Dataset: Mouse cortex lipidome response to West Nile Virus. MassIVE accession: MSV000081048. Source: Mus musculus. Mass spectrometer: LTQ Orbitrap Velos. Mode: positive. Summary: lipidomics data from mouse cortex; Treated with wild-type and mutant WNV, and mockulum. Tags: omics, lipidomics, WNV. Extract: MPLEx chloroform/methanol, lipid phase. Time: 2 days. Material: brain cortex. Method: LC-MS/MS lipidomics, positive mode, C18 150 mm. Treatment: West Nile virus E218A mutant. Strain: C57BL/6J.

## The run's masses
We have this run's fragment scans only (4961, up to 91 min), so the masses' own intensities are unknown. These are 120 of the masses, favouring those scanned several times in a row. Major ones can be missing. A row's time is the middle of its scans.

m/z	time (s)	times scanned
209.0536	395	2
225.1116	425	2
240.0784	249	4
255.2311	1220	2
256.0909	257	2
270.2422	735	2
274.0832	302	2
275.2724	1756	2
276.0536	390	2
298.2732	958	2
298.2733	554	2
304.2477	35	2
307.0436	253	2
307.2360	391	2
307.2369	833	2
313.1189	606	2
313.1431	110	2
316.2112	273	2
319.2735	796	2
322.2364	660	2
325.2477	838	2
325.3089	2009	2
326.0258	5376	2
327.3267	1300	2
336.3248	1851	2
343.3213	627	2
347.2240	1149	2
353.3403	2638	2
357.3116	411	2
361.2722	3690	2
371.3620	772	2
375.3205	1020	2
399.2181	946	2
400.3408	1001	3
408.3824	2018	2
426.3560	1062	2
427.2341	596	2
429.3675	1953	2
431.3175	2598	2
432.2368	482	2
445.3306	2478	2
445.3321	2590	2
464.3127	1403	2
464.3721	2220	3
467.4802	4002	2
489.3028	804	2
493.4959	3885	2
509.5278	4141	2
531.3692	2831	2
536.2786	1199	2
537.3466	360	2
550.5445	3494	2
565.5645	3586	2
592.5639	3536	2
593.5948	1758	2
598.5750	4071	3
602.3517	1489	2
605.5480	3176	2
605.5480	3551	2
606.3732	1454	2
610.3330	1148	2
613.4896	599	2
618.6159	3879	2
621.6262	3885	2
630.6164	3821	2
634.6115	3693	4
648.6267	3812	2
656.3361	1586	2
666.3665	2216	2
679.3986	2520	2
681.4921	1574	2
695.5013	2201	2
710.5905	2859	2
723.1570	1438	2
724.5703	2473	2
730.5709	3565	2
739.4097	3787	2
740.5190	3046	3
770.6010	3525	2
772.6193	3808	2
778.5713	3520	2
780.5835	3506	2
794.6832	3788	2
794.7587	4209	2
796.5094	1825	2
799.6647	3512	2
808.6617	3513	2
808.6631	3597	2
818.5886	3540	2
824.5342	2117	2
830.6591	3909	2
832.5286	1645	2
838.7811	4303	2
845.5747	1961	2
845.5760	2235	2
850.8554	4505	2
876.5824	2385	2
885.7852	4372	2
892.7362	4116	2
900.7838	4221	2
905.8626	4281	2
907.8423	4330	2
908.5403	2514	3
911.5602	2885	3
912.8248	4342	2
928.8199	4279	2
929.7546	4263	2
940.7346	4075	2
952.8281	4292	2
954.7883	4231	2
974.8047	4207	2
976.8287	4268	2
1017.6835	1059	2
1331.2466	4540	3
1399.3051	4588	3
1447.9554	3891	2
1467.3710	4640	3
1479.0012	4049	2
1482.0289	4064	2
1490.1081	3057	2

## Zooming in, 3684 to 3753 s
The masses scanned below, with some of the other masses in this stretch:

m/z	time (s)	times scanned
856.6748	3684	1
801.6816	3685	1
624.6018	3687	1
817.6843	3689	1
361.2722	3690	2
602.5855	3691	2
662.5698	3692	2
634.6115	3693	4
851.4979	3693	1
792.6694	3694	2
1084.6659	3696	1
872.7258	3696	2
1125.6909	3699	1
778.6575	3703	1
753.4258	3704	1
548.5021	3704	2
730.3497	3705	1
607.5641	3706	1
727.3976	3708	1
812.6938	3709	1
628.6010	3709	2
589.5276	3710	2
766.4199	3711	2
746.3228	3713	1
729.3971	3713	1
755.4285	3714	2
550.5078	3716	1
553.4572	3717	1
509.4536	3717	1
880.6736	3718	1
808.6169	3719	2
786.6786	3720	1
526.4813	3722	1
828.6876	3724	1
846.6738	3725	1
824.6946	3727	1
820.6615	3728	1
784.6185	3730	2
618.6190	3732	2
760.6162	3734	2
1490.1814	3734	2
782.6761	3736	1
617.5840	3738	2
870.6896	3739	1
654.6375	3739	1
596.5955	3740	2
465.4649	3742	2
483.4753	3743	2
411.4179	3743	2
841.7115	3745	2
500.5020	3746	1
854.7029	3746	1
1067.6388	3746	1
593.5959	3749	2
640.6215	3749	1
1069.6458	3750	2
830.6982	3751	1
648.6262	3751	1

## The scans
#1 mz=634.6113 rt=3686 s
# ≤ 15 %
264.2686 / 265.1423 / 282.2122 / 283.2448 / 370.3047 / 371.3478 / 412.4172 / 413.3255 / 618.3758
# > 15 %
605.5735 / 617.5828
Ion formula C41H80NO3+; adduct and structure open. This scan alone may not settle the call.

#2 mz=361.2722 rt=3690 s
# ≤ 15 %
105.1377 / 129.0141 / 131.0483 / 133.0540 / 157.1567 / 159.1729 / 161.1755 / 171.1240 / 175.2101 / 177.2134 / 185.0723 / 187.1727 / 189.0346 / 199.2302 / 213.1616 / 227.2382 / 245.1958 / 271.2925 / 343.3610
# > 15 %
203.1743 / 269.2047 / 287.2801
Ion formula probably C23H37O3+. Much of the strong signal is not assigned to this ion.

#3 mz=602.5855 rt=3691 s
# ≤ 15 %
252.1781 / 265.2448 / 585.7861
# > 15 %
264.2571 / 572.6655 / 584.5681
Ion formula C40H76NO2+; adduct and structure open. This scan alone may not settle the call.

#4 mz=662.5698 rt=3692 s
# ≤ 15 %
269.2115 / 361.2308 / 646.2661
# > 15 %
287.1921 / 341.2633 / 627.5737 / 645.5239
Ion formula C41H76NO5+; adduct and structure open. This scan alone may not settle the call. Much of the strong signal is not assigned to this ion.

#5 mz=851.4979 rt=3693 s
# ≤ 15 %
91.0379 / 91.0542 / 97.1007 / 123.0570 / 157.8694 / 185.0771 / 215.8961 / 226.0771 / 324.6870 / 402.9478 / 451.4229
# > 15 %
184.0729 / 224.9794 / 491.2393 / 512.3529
By mass alone: 97.1007 C7H13+, 91.0542 C7H7+. No confident formula. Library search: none.

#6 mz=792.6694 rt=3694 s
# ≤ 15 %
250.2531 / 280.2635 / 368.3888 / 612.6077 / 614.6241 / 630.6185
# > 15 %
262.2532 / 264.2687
Tentatively the lipid HexCer 42:2;O2 (C48H91NO8, [M+H-H2O]+). Confidence 0.61.
Fragment ions: 250.2531: C17H32N+; 262.2532: C18H32N+; 264.2687: C18H34N+; 280.2635: C18H34NO+; 614.6241: C42H80NO+

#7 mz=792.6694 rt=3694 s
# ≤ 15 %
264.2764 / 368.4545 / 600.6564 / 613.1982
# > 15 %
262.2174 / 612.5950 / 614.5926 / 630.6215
Tentatively the lipid HexCer 42:2;O2 (C48H91NO8, [M+H-H2O]+). Confidence 0.69.
Fragment ions: 262.2174: C17H28NO+; 612.5950: C38H78NO4+

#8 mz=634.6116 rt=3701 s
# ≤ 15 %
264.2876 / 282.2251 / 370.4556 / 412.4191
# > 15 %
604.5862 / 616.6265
Ion formula C41H80NO3+; adduct and structure open. This scan alone may not settle the call. Much of the strong signal is not assigned to this ion.

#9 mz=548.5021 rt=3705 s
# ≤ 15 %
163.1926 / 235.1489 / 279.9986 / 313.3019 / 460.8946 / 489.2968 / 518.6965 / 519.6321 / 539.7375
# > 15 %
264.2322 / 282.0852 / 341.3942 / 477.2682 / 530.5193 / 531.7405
Ion formula probably C35H66NO3+.

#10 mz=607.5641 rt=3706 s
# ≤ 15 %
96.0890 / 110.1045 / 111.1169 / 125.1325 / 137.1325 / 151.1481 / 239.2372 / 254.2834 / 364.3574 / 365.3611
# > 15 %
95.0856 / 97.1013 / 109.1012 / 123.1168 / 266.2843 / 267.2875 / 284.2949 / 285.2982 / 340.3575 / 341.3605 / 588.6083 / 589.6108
By mass alone: 137.1325 C10H17+, 123.1168 C9H15+, 111.1169 C8H15+, 109.1012 C8H13+, 97.1013 C7H13+, 95.0856 C7H11+. No confident formula. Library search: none.

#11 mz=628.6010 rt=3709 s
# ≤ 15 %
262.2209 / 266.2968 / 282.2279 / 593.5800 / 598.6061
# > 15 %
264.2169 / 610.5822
Ion formula C42H78NO2+; adduct and structure open. This scan alone may not settle the call.

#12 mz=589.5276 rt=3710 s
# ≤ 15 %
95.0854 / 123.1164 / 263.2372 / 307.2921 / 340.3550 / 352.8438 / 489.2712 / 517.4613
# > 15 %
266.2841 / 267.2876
Ranked ion formulas (unconfirmed): C37H69N2O3+, score 0.61. If right, neutral C37H68N2O3, [M+H]+. If C37H69N2O3+: fragments: 266.2841 C18H36N+, 95.0854 C7H11+. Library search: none.

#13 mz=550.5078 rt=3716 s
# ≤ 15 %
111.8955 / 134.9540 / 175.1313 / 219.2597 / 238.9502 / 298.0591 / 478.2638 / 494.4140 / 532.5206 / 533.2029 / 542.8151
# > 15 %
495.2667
Ion formula probably C35H66NO3+. The selected precursor is its M+2 isotope peak.

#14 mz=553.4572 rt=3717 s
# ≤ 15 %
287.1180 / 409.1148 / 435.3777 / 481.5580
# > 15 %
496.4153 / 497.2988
Ion formula C35H62NaO3+; adduct and structure open. Another ion of the same compound would help confirm this. Much of the strong signal is not assigned to this ion.

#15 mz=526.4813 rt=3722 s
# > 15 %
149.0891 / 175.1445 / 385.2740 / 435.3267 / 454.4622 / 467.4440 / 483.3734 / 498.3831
Ion formula probably C32H64NO4+.

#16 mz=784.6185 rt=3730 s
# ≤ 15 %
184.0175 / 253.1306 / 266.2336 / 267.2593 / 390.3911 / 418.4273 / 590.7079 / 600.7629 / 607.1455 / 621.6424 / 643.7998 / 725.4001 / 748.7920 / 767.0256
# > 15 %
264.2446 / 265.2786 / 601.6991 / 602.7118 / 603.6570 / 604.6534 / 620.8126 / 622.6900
Tentatively the lipid PE 40:1 (C45H88NO8P, [M+H-H2O]+).

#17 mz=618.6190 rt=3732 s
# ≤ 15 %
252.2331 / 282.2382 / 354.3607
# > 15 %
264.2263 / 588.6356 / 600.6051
Ion formula probably C41H80NO2+. Confidence 0.60.
Fragment ions: 600.6051: C41H78NO+ loss of H2O

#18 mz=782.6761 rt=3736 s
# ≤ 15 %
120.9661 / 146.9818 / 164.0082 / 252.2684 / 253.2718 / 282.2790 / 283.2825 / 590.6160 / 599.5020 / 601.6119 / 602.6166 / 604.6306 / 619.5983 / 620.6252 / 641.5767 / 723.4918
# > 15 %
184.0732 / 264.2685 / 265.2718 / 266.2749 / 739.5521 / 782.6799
Mass differences fit C6H10O5 to 620.6252, C6H12O6 to 602.6166. No confident formula. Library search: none.

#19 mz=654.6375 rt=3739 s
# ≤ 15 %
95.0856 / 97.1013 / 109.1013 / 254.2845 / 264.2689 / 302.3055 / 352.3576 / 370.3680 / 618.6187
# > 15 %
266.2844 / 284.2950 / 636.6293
Ion C41H84NO4+, likely [M+H]+ of C41H83NO4; structure open. Confidence 1.00. Likely class: Sphingolipids.
Fragment ions: 95.0856: C7H11+; 254.2845: C17H36N+; 266.2844: C18H36N+; 284.2950: C18H38NO+; 370.3680: C23H48NO2+; 618.6187: C41H80NO2+ loss of 2 H2O; 636.6293: C41H82NO3+ loss of H2O

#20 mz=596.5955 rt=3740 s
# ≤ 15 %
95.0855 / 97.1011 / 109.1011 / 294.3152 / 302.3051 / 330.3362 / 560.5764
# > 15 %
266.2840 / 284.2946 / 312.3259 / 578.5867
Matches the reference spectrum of Cer 38:0;O2: C38H77NO3, ion [M+H]+. Compound class: ceramide.
Fragment ions: 95.0855: C7H11+; 97.1011: C7H13+; 109.1011: C8H13+; 266.2840: C18H36N+; 284.2946: C18H38NO+; 294.3152: C20H40N+; 302.3051: C18H40NO2+; 312.3259: C20H42NO+; 330.3362: C20H44NO2+; 560.5764: C38H74NO+ loss of 2 H2O; 578.5867: C38H76NO2+ loss of H2O

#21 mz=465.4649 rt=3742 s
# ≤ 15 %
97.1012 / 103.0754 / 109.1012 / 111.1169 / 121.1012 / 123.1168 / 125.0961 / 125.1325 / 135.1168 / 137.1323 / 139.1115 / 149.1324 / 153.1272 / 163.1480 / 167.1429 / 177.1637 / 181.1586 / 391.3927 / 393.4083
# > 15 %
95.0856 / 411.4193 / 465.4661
Ion formula probably C31H61O2+. Another ion of the same compound would help confirm this. Confidence 0.59.
Fragment ions: 95.0856: C7H11+; 97.1012: C7H13+; 103.0754: C5H11O2+; 109.1012: C8H13+; 111.1169: C8H15+; 121.1012: C9H13+; 123.1168: C9H15+; 125.0961: C8H13O+; 125.1325: C9H17+; 135.1168: C10H15+; 137.1323: C10H17+; 139.1115: C9H15O+; 149.1324: C11H17+; 153.1272: C10H17O+; 163.1480: C12H19+; 167.1429: C11H19O+; 177.1637: C13H21+; 181.1586: C12H21O+; 391.3927: C27H51O+ loss of C4H10O; 393.4083: C27H53O+ loss of C4H8O; 411.4193: C27H55O2+ loss of C4H6; 465.4661: C31H61O2+ precursor

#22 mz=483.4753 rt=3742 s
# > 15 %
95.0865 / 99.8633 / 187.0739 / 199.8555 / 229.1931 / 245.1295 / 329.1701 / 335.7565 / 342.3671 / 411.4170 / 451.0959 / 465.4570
Ion formula probably C31H63O3+. This scan alone may not settle the call.

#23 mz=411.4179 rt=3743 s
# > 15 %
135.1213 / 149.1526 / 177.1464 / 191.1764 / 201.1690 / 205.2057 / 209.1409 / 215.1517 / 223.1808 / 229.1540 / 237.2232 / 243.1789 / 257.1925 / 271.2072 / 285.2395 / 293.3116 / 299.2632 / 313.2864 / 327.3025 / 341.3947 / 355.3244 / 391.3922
Ion formula probably C27H55O2+. This scan alone may not settle the call. Much of the strong signal is not assigned to this ion.

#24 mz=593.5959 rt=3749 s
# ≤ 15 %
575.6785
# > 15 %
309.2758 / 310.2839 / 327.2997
Ion formula probably C38H77N2O2+. This scan alone may not settle the call.

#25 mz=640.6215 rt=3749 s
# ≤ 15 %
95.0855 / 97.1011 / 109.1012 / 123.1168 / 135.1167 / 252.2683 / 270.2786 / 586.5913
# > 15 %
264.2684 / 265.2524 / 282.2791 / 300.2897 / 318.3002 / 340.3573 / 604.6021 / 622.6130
Likely the lipid Cer 40:0;O3 (C40H81NO4, [M+H]+). Confidence 0.77.
Fragment ions: 95.0855: C7H11+; 109.1012: C8H13+; 252.2683: C17H34N+; 264.2684: C18H34N+; 265.2524: C18H33O+; 282.2791: C18H36NO+; 300.2897: C18H38NO2+; 318.3002: C18H40NO3+; 340.3573: C22H46NO+; 604.6021: C40H78NO2+ loss of 2 H2O; 622.6130: C40H80NO3+ loss of H2O

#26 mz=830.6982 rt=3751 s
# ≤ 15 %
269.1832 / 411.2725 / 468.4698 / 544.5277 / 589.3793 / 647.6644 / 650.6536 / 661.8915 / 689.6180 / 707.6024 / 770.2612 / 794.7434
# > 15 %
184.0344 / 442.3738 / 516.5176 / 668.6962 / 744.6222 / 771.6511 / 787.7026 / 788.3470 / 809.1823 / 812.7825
Ion formula probably C48H97NO7P+. This scan alone may not settle the call.

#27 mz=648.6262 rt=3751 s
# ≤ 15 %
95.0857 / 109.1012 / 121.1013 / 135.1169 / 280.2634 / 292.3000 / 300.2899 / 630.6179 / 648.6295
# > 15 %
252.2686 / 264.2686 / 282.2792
The fragments point to ceramide: Cer 18:1;O2/24:1, C42H81NO3, [M+H]+.
Fragment ions: 252.2686: C17H34N+; 264.2686: C18H34N+; 282.2792: C18H36NO+; 292.3000: C20H38N+; 630.6179: C42H80NO2+ loss of H2O; 648.6295: C42H82NO3+ precursor

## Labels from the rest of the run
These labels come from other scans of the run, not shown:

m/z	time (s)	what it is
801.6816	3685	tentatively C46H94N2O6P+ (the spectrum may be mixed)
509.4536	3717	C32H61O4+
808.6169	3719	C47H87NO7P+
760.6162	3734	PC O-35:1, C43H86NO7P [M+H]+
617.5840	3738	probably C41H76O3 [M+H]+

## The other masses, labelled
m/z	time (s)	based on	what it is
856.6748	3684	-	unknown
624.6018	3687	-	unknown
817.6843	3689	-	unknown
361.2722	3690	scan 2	tentatively C23H37O3+ (the spectrum may be mixed)
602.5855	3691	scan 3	probably C40H76NO2+
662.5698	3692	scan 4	probably C41H76NO5+ (the spectrum may be mixed)
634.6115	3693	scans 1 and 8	probably C41H80NO3+
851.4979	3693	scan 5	unknown
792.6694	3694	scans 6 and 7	tentatively HexCer 42:2;O2, C48H91NO8 [M+H-H2O]+
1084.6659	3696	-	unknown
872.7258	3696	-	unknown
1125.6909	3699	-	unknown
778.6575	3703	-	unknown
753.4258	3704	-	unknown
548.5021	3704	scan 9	tentatively C35H66NO3+
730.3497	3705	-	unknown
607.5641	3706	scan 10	unknown
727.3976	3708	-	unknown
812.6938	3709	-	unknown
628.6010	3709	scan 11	probably C42H78NO2+
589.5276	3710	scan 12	unknown
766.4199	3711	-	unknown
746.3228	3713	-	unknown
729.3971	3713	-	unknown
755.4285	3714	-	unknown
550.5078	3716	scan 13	perhaps an isotope peak of C35H66NO3+
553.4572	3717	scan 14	probably C35H62NaO3+ (the spectrum may be mixed)
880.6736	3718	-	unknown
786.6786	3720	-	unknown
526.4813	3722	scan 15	tentatively C32H64NO4+
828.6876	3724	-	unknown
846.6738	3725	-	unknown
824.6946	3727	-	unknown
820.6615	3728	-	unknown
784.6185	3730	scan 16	tentatively PE 40:1, C45H88NO8P [M+H-H2O]+
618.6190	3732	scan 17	tentatively C41H80NO2+
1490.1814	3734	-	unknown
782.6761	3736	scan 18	unknown
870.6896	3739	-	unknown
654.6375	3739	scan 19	probably C41H83NO4 [M+H]+
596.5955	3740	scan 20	putatively Cer 38:0;O2, C38H77NO3 [M+H]+
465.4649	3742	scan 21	tentatively C31H61O2+
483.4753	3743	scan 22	tentatively C31H63O3+
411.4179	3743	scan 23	tentatively C27H55O2+ (the spectrum may be mixed)
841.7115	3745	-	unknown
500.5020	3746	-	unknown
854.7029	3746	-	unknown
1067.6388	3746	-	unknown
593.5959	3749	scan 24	tentatively C38H77N2O2+
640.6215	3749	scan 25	likely Cer 40:0;O3, C40H81NO4 [M+H]+
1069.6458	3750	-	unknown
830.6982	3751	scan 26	tentatively C48H97NO7P+
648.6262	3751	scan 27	Cer 18:1;O2/24:1, C42H81NO3 [M+H]+